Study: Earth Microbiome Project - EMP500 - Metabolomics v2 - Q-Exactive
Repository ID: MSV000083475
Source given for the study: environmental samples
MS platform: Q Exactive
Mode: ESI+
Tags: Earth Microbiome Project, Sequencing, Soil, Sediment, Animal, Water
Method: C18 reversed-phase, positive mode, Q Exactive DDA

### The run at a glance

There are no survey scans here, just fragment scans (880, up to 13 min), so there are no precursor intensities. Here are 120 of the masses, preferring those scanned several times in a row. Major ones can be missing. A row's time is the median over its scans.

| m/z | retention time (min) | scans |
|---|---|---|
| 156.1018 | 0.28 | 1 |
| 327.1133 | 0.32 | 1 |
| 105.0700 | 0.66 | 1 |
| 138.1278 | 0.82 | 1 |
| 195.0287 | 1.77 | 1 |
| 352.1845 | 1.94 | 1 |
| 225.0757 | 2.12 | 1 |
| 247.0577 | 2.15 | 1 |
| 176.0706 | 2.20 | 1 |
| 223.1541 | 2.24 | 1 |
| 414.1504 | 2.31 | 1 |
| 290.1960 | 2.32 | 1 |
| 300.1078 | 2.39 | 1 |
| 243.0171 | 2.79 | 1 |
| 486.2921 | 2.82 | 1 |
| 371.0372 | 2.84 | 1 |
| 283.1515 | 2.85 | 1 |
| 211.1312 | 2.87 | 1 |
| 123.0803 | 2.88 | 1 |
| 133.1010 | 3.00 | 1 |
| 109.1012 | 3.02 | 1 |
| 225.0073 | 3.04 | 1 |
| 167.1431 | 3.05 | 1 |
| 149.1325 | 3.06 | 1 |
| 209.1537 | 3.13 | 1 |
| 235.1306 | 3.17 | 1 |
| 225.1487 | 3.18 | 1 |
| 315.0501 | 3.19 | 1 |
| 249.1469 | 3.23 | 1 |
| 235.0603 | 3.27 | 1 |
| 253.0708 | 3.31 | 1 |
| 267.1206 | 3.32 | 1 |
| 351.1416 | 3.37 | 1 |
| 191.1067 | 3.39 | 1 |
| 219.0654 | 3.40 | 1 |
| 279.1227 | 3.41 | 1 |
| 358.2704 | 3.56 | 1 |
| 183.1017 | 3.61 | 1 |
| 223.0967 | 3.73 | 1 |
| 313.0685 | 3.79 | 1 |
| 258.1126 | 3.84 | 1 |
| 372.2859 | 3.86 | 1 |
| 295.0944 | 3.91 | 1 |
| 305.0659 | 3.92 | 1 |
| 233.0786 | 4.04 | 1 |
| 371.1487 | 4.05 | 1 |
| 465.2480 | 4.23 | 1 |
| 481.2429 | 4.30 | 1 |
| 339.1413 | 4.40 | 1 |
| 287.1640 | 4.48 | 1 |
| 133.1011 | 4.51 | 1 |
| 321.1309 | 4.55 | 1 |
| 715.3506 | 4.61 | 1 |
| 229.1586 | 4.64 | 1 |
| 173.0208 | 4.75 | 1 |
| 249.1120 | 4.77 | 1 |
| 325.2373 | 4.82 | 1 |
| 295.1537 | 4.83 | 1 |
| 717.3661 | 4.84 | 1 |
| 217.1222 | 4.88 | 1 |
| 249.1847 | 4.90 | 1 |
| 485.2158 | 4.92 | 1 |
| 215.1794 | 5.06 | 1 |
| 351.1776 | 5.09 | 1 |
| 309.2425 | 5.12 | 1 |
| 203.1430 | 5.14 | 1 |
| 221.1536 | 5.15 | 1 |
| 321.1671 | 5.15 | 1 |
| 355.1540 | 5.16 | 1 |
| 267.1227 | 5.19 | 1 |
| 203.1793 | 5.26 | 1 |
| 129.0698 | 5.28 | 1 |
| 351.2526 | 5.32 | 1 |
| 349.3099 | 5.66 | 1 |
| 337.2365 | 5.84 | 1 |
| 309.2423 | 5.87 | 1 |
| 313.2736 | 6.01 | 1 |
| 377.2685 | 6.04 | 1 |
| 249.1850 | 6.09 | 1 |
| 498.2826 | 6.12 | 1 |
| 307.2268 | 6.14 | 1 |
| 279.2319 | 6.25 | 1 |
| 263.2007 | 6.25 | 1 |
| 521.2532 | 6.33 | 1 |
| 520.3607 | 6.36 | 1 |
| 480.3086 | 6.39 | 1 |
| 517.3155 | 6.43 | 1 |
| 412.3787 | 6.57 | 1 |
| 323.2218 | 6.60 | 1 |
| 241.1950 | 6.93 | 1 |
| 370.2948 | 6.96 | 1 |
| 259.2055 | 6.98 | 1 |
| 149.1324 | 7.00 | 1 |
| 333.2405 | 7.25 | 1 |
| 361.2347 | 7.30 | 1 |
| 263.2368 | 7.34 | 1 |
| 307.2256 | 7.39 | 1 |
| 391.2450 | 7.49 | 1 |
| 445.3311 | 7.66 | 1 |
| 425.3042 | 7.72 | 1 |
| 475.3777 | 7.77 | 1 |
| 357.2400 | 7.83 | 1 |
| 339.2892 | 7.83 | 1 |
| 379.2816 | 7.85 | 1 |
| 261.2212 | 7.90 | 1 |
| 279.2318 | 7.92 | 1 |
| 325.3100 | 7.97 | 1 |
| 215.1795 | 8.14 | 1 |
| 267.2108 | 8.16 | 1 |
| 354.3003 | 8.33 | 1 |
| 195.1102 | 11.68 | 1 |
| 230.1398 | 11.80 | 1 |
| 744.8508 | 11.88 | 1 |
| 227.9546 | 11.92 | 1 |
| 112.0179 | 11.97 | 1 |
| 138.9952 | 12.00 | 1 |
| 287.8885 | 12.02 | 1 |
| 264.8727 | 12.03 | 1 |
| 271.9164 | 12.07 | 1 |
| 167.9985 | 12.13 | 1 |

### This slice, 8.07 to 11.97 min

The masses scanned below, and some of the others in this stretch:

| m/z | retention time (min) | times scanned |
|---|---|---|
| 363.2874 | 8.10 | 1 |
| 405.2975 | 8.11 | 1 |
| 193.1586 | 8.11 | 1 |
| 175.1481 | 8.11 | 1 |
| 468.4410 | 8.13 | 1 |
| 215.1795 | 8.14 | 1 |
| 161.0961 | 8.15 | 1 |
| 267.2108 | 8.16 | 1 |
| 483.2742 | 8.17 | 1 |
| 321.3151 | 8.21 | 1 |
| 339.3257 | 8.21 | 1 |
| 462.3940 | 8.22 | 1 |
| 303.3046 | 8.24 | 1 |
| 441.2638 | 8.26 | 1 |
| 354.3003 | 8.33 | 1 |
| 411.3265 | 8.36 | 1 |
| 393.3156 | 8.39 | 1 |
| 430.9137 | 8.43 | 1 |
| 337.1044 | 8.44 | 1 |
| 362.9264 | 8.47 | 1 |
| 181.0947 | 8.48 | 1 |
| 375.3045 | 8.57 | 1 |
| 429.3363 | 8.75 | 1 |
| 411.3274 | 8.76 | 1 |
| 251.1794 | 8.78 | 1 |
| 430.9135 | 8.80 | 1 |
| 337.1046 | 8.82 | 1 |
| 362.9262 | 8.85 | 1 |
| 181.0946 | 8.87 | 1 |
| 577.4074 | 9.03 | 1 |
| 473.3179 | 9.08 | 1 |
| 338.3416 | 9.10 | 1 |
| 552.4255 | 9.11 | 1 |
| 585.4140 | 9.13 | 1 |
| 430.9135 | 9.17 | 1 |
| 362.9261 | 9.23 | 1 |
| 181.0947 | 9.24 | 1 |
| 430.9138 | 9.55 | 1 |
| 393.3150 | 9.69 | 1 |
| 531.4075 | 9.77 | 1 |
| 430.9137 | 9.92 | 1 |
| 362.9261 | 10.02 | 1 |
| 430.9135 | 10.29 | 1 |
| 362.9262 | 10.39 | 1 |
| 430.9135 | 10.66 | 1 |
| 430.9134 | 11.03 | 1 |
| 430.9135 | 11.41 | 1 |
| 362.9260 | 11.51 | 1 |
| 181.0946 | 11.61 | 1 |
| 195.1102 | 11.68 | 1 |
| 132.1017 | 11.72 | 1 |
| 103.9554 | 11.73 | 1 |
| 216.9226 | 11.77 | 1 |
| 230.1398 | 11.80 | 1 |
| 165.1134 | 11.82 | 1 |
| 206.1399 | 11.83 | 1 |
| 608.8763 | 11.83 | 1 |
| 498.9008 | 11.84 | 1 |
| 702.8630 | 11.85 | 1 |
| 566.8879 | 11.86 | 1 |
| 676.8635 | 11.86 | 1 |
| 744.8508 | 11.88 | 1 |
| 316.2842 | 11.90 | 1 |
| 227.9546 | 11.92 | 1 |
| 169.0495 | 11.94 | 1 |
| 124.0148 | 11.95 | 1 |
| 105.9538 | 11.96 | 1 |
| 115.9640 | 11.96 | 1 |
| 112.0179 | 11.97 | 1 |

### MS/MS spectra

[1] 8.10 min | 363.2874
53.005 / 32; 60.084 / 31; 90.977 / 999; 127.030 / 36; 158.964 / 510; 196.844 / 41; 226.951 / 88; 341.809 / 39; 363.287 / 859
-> Composition C21H40NaO3+; not identified further. Another ion of the same compound would help confirm this. Much of the strong signal is not assigned to this ion.

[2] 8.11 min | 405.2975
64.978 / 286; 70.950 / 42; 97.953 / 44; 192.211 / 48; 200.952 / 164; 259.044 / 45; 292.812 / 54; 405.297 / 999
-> Tentative composition C23H42NaO4+. Another ion of the same compound would help confirm this.

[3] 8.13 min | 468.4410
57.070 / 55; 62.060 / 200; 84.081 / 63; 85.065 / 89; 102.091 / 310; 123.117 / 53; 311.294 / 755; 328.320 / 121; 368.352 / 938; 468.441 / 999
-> Likely CCCCCCCCCCCCCCCCCC(=O)OCCN1C(C)(C)CC(O)CC1(C)C or a close isomer (C29H57NO3, [M+H]+).
Peaks: 57.070 C4H9+; 62.060 C2H8NO+; 84.081 C5H10N+; 85.065 C5H9O+; 102.091 C5H12NO+; 123.117 C9H15+; 311.294 C20H39O2+; 328.320 C20H42NO2+; 368.352 C23H46NO2+; 468.441 C29H58NO3+ (precursor)

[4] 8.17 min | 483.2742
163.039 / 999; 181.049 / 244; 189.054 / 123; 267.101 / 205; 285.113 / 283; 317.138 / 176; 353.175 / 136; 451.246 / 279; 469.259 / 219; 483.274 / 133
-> Ranked ion formulas (unconfirmed): C29H39O6+, score 0.87. Under C29H39O6+: peaks explained: 469.259 C28H37O6+, 353.175 C22H25O4+, 317.138 C18H21O5+, 285.113 C17H17O4+, 267.101 C17H15O3+, 189.054 C11H9O3+, 181.049 C9H9O4+, 163.039 C9H7O3+.

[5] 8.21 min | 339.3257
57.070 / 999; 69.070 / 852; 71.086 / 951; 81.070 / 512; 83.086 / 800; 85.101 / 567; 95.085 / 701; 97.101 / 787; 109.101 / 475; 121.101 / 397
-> Ion C22H43O2+, likely [M+H-H2O]+ of C22H44O3; structure open.
Peaks: 57.070 C4H9+; 69.070 C5H9+; 71.086 C5H11+; 81.070 C6H9+; 83.086 C6H11+; 85.101 C6H13+; 95.085 C7H11+; 97.101 C7H13+; 109.101 C8H13+

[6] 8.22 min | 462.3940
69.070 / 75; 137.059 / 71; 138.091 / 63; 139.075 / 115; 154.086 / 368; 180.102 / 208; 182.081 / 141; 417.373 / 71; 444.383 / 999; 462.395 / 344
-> Composition C29H52NO3+; not identified further.
Peaks: 69.070 C5H9+; 137.059 C8H9O2+; 138.091 C8H12NO+; 139.075 C8H11O2+; 154.086 C8H12NO2+; 180.102 C10H14NO2+; 182.081 C9H12NO3+; 417.373 C28H49O2+ (CH3NO lost); 444.383 C29H50NO2+ (H2O lost); 462.395 C29H52NO3+ (precursor)

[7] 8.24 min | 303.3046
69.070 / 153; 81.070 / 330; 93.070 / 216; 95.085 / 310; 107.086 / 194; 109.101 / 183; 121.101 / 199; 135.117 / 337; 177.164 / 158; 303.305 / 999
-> Composition C22H39+; not identified further.
Peaks: 69.070 C5H9+; 81.070 C6H9+; 93.070 C7H9+; 95.085 C7H11+; 107.086 C8H11+; 109.101 C8H13+; 135.117 C10H15+; 177.164 C13H21+; 303.305 C22H39+ (precursor)

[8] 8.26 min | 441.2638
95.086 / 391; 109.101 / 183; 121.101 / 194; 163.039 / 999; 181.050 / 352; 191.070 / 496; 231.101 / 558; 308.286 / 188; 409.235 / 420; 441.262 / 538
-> Tentative composition C27H37O5+.
Candidates for C27H36O5 [M+H]+, with the chance of each: CCOC(=O)CCC1C(=C(C)C)CCC(C)C1(C)CCOc1ccc2ccc(=O)oc2c1 (0.39); CC(=CCOc1ccc2ccc(=O)oc2c1)CCC=C(C)CCC1OC(C)(C)OC1(C)C (0.06); other (0.55)
Peaks: 95.086 C7H11+; 109.101 C8H13+; 163.039 C9H7O3+; 181.050 C9H9O4+; 191.070 C11H11O3+; 231.101 C14H15O3+; 441.262 C27H37O5+ (precursor)

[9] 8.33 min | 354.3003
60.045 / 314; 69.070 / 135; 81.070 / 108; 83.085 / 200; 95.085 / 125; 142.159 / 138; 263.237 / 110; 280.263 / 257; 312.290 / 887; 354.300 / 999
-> Composition C21H40NO3+; not identified further. Class: Fatty Acyls.
Peaks: 60.045 C2H6NO+; 69.070 C5H9+; 81.070 C6H9+; 83.085 C6H11+; 95.085 C7H11+; 142.159 C9H20N+; 263.237 C18H31O+ (C3H9NO2 lost); 280.263 C18H34NO+ (C3H6O2 lost); 312.290 C19H38NO2+ (C2H2O lost); 354.300 C21H40NO3+ (precursor)

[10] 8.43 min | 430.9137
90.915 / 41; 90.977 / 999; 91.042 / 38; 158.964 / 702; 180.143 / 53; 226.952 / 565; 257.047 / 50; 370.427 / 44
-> Reads as salt cluster ion.

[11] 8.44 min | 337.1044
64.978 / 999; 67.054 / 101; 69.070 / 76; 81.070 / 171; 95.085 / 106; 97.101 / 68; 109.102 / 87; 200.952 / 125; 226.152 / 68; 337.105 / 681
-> Tentative composition C18H18NaO5+. The call may need more than this one scan.

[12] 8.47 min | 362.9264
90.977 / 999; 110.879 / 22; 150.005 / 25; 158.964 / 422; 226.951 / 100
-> Reads as salt cluster ion.

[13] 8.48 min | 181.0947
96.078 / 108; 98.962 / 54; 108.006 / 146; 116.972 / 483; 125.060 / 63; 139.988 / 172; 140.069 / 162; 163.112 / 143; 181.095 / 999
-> Tentative composition C7H14N2NaO2+.

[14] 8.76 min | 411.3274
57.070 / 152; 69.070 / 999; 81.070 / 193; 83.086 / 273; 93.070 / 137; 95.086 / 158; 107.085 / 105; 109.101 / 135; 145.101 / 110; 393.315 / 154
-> Low-mass fragments fit 145.101 C11H13+, 109.101 C8H13+, 95.086 C7H11+, 93.070 C7H9+, 83.086 C6H11+, 81.070 C6H9+, 69.070 C5H9+, 57.070 C4H9+.

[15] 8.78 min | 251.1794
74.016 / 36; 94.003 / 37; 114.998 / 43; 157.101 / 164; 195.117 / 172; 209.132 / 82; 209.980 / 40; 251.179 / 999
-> Composition C19H23+; not identified further.
Candidates, with the chance of each: Cc1ccc2c(c1)CCC1C2=CCC2(C)C(O)CCC12 as [M+H-H2O]+ (0.05); CC(C)(O)c1ccc2c(c1)C=CC1C(C)(O)CCCC21C as [M+H-2H2O]+ (in silico) (0.05); other (0.90)
Peaks: 157.101 C12H13+ (C7H10 lost); 195.117 C15H15+ (C4H8 lost); 209.132 C16H17+ (C3H6 lost); 251.179 C19H23+ (precursor)

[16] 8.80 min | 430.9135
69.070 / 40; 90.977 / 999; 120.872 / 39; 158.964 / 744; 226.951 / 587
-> Reads as salt cluster ion.

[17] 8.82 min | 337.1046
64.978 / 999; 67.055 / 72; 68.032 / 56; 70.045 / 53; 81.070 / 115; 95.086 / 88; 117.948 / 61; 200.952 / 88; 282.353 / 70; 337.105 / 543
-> Tentative composition C18H18NaO5+. The call may need more than this one scan. Much of the strong signal is not assigned to this ion.

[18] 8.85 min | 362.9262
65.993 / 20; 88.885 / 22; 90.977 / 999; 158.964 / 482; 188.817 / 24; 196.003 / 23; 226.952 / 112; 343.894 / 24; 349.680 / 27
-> Reads as salt cluster ion.

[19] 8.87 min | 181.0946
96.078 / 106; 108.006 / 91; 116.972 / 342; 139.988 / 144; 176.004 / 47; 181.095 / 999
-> Tentative composition C7H14N2NaO2+.

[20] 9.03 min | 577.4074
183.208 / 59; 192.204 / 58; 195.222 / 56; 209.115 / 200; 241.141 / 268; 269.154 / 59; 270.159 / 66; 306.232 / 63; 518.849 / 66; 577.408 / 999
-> Ranked ion formulas (unconfirmed): C32H58NaO7+, score 0.34.

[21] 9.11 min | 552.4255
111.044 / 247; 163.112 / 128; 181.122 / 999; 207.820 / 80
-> Tentative composition C32H58NO6+.
Peaks: 111.044 C6H7O2+; 163.112 C11H15O+; 181.122 C11H17O2+

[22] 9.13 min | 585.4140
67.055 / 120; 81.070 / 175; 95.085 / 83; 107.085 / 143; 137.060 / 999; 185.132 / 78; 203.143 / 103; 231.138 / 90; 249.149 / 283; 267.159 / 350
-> Tentative composition C36H57O6+.
Peaks: 67.055 C5H7+; 81.070 C6H9+; 95.085 C7H11+; 107.085 C8H11+; 137.060 C8H9O2+; 185.132 C14H17+; 203.143 C14H19O+; 231.138 C15H19O2+; 249.149 C15H21O3+; 267.159 C15H23O4+

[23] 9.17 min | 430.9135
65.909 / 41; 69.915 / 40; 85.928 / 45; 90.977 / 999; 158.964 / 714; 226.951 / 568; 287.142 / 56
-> Reads as salt cluster ion.

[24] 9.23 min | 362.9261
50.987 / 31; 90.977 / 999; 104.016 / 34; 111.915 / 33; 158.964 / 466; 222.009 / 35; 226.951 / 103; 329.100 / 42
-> Reads as salt cluster ion.

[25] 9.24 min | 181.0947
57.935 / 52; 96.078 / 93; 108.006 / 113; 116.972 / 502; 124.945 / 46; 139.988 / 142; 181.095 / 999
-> Tentative composition C7H14N2NaO2+.

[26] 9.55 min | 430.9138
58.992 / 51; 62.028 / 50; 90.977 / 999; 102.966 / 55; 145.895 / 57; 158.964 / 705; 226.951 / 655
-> Reads as salt cluster ion.

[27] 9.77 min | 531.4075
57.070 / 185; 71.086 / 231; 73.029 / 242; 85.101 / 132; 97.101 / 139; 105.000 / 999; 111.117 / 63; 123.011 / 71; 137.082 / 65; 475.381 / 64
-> Likely CCCCCCCCCCCCOC(=O)CCSCCC(=O)OCCCCCCC(O)CCCCC or a close isomer (C30H58O5S, [M+H]+).
Peaks: 57.070 C4H9+; 71.086 C5H11+; 73.029 C3H5O2+; 85.101 C6H13+; 97.101 C7H13+; 105.000 C3H5O2S+; 111.117 C8H15+; 123.011 C3H7O3S+; 475.381 C27H55O4S+ (C3H4O lost)

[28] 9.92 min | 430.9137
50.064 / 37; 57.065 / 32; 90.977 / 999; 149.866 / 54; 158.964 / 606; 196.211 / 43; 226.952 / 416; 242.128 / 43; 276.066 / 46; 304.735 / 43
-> Reads as salt cluster ion.

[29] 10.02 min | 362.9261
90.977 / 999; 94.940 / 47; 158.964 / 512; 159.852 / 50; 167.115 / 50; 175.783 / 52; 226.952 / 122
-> Reads as salt cluster ion.

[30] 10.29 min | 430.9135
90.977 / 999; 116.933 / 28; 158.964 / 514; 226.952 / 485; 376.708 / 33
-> Reads as salt cluster ion.

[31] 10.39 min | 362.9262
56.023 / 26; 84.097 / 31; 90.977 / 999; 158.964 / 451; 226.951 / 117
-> Reads as salt cluster ion.

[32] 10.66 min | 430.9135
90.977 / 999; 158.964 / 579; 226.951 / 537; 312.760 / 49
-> Reads as salt cluster ion.

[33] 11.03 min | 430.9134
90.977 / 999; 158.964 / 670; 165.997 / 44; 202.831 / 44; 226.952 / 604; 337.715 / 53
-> Reads as salt cluster ion.

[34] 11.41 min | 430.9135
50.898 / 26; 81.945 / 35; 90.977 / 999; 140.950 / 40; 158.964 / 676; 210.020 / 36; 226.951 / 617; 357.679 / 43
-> Reads as salt cluster ion.

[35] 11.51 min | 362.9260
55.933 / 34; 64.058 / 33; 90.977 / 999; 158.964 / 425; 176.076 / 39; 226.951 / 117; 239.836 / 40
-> Reads as salt cluster ion.

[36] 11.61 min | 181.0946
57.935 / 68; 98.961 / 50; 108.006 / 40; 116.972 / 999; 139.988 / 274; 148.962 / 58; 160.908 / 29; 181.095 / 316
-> Tentative composition C7H14N2NaO2+. Much of the strong signal is not assigned to this ion.

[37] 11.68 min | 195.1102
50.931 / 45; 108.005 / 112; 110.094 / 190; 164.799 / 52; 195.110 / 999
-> Ion C8H16N2NaO2+, likely [M+Na]+ of C8H16N2O2; structure open.
Peaks: 108.005 C3H3NNaO2+ (C5H13N lost); 110.094 C5H13NNa+ (C3H3NO2 lost); 195.110 C8H16N2NaO2+ (precursor)

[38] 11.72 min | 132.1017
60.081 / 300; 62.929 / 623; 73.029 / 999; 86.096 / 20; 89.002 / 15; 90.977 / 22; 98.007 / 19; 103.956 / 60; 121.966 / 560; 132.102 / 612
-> Ion C6H14NO2+, likely [M]+ of C6H14NO2; structure open.
Candidates, with the chance of each: 2-formyloxyethyl(trimethyl)azanium, C[N+](C)(C)CCOC=O as [M]+ (0.32); Beta-alanine betaine, C[N+](C)(C)CCC(=O)[O-] as [M+H]+ (0.11); other (0.57)
Peaks: 60.081 C3H10N+ (C3H4O2 lost); 73.029 C3H5O2+ (C3H9N lost); 132.102 C6H14NO2+ (precursor)

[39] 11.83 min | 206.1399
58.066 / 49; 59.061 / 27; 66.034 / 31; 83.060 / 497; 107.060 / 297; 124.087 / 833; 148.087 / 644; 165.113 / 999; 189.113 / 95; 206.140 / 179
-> Composition C10H16N5+; not identified further.
Peaks: 58.066 C3H8N+; 83.060 C4H7N2+; 107.060 C6H7N2+ (C4H9N3 lost); 124.087 C6H10N3+ (C4H6N2 lost); 148.087 C8H10N3+ (C2H6N2 lost); 165.113 C8H13N4+ (C2H3N lost); 189.113 C10H13N4+ (NH3 lost); 206.140 C10H16N5+ (precursor)

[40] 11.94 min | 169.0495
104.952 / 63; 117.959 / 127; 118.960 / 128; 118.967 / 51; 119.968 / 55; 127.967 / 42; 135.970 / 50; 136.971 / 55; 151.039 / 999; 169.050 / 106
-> Ion C8H9O4+, likely [M+H]+ of C8H8O4; structure open.
Peaks: 151.039 C8H7O3+ (H2O lost); 169.050 C8H9O4+ (precursor)

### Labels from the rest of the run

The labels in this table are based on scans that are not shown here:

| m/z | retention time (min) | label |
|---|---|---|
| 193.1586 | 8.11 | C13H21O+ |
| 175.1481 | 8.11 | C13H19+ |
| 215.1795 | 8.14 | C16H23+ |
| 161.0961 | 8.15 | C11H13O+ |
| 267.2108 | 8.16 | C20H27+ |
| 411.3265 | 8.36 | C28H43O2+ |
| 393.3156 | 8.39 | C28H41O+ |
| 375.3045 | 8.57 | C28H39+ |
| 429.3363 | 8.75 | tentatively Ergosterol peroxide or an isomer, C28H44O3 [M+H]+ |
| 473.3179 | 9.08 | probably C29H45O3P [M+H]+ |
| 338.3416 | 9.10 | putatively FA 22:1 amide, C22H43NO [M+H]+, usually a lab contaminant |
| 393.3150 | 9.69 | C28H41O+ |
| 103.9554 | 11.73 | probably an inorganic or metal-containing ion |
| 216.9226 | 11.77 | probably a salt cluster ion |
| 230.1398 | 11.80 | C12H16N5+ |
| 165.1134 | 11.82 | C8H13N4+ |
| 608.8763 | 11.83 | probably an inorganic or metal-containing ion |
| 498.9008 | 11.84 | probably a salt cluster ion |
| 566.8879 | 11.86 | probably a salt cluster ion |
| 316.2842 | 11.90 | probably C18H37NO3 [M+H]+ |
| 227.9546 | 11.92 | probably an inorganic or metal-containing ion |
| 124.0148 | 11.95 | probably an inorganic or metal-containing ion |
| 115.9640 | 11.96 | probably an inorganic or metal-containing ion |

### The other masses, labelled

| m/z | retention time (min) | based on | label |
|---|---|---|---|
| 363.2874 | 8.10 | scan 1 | probably C21H40NaO3+ (the spectrum may be mixed) |
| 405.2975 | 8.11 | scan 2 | tentatively C23H42NaO4+ |
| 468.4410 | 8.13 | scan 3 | likely CCCCCCCCCCCCCCCCCC(=O)OCCN1C(C)(C)CC(O)CC1(C)C or an isomer, C29H57NO3 [M+H]+, usually a lab contaminant |
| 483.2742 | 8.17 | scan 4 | unknown |
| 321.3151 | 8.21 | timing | probably [M+H-2H2O]+ of the molecule that gives 339.3257 (C22H44O3) |
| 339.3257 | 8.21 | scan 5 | probably C22H44O3 [M+H-H2O]+ |
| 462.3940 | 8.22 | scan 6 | C29H52NO3+ |
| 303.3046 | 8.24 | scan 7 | C22H39+ |
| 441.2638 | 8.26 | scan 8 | tentatively C27H37O5+ |
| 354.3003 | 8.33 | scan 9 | C21H40NO3+ |
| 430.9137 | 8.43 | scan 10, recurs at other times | probably a salt cluster ion (perhaps background, or a peak's tail) |
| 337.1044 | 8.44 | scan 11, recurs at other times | tentatively C18H18NaO5+ (perhaps background, or a peak's tail) |
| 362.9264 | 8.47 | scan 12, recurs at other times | probably a salt cluster ion (perhaps background, or a peak's tail) |
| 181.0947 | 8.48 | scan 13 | tentatively C7H14N2NaO2+ |
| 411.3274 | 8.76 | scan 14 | unknown |
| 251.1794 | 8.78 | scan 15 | C19H23+ |
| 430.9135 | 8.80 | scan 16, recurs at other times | probably a salt cluster ion (perhaps background, or a peak's tail) |
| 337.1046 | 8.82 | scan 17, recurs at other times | tentatively C18H18NaO5+ (the spectrum may be mixed) (perhaps background, or a peak's tail) |
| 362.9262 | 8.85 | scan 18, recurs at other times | probably a salt cluster ion (perhaps background, or a peak's tail) |
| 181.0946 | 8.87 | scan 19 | tentatively C7H14N2NaO2+ |
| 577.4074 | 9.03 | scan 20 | unknown |
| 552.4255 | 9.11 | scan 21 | tentatively C32H58NO6+ |
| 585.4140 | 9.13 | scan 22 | tentatively C36H57O6+ |
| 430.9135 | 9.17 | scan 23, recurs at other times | probably a salt cluster ion (perhaps background, or a peak's tail) |
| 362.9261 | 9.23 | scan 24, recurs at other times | probably a salt cluster ion (perhaps background, or a peak's tail) |
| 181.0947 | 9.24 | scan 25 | tentatively C7H14N2NaO2+ |
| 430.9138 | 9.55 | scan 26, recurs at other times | probably a salt cluster ion (perhaps background, or a peak's tail) |
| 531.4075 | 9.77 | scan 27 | likely CCCCCCCCCCCCOC(=O)CCSCCC(=O)OCCCCCCC(O)CCCCC or an isomer, C30H58O5S [M+H]+, usually a lab contaminant |
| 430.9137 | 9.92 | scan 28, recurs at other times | probably a salt cluster ion (perhaps background, or a peak's tail) |
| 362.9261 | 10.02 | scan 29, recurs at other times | probably a salt cluster ion (perhaps background, or a peak's tail) |
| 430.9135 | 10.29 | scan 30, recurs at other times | probably a salt cluster ion (perhaps background, or a peak's tail) |
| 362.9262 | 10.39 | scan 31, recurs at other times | probably a salt cluster ion (perhaps background, or a peak's tail) |
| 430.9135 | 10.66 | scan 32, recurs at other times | probably a salt cluster ion (perhaps background, or a peak's tail) |
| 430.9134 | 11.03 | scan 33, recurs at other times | probably a salt cluster ion (perhaps background, or a peak's tail) |
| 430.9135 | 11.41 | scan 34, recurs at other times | probably a salt cluster ion (perhaps background, or a peak's tail) |
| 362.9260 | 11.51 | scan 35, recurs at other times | probably a salt cluster ion (perhaps background, or a peak's tail) |
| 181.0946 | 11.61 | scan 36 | tentatively C7H14N2NaO2+ (the spectrum may be mixed) |
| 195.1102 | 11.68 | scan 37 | probably C8H16N2O2 [M+Na]+ |
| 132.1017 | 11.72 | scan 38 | probably C6H14NO2 [M]+ |
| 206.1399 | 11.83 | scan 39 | C10H16N5+ |
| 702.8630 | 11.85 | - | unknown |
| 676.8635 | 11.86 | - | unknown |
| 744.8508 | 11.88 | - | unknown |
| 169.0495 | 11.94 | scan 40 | probably C8H8O4 [M+H]+ |
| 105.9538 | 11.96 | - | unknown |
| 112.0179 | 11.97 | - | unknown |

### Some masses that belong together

- At 8.21 min, 2 masses probably come from one molecule, C22H44O3: 339.3257 [M+H-H2O]+ and 321.3151 [M+H-2H2O]+.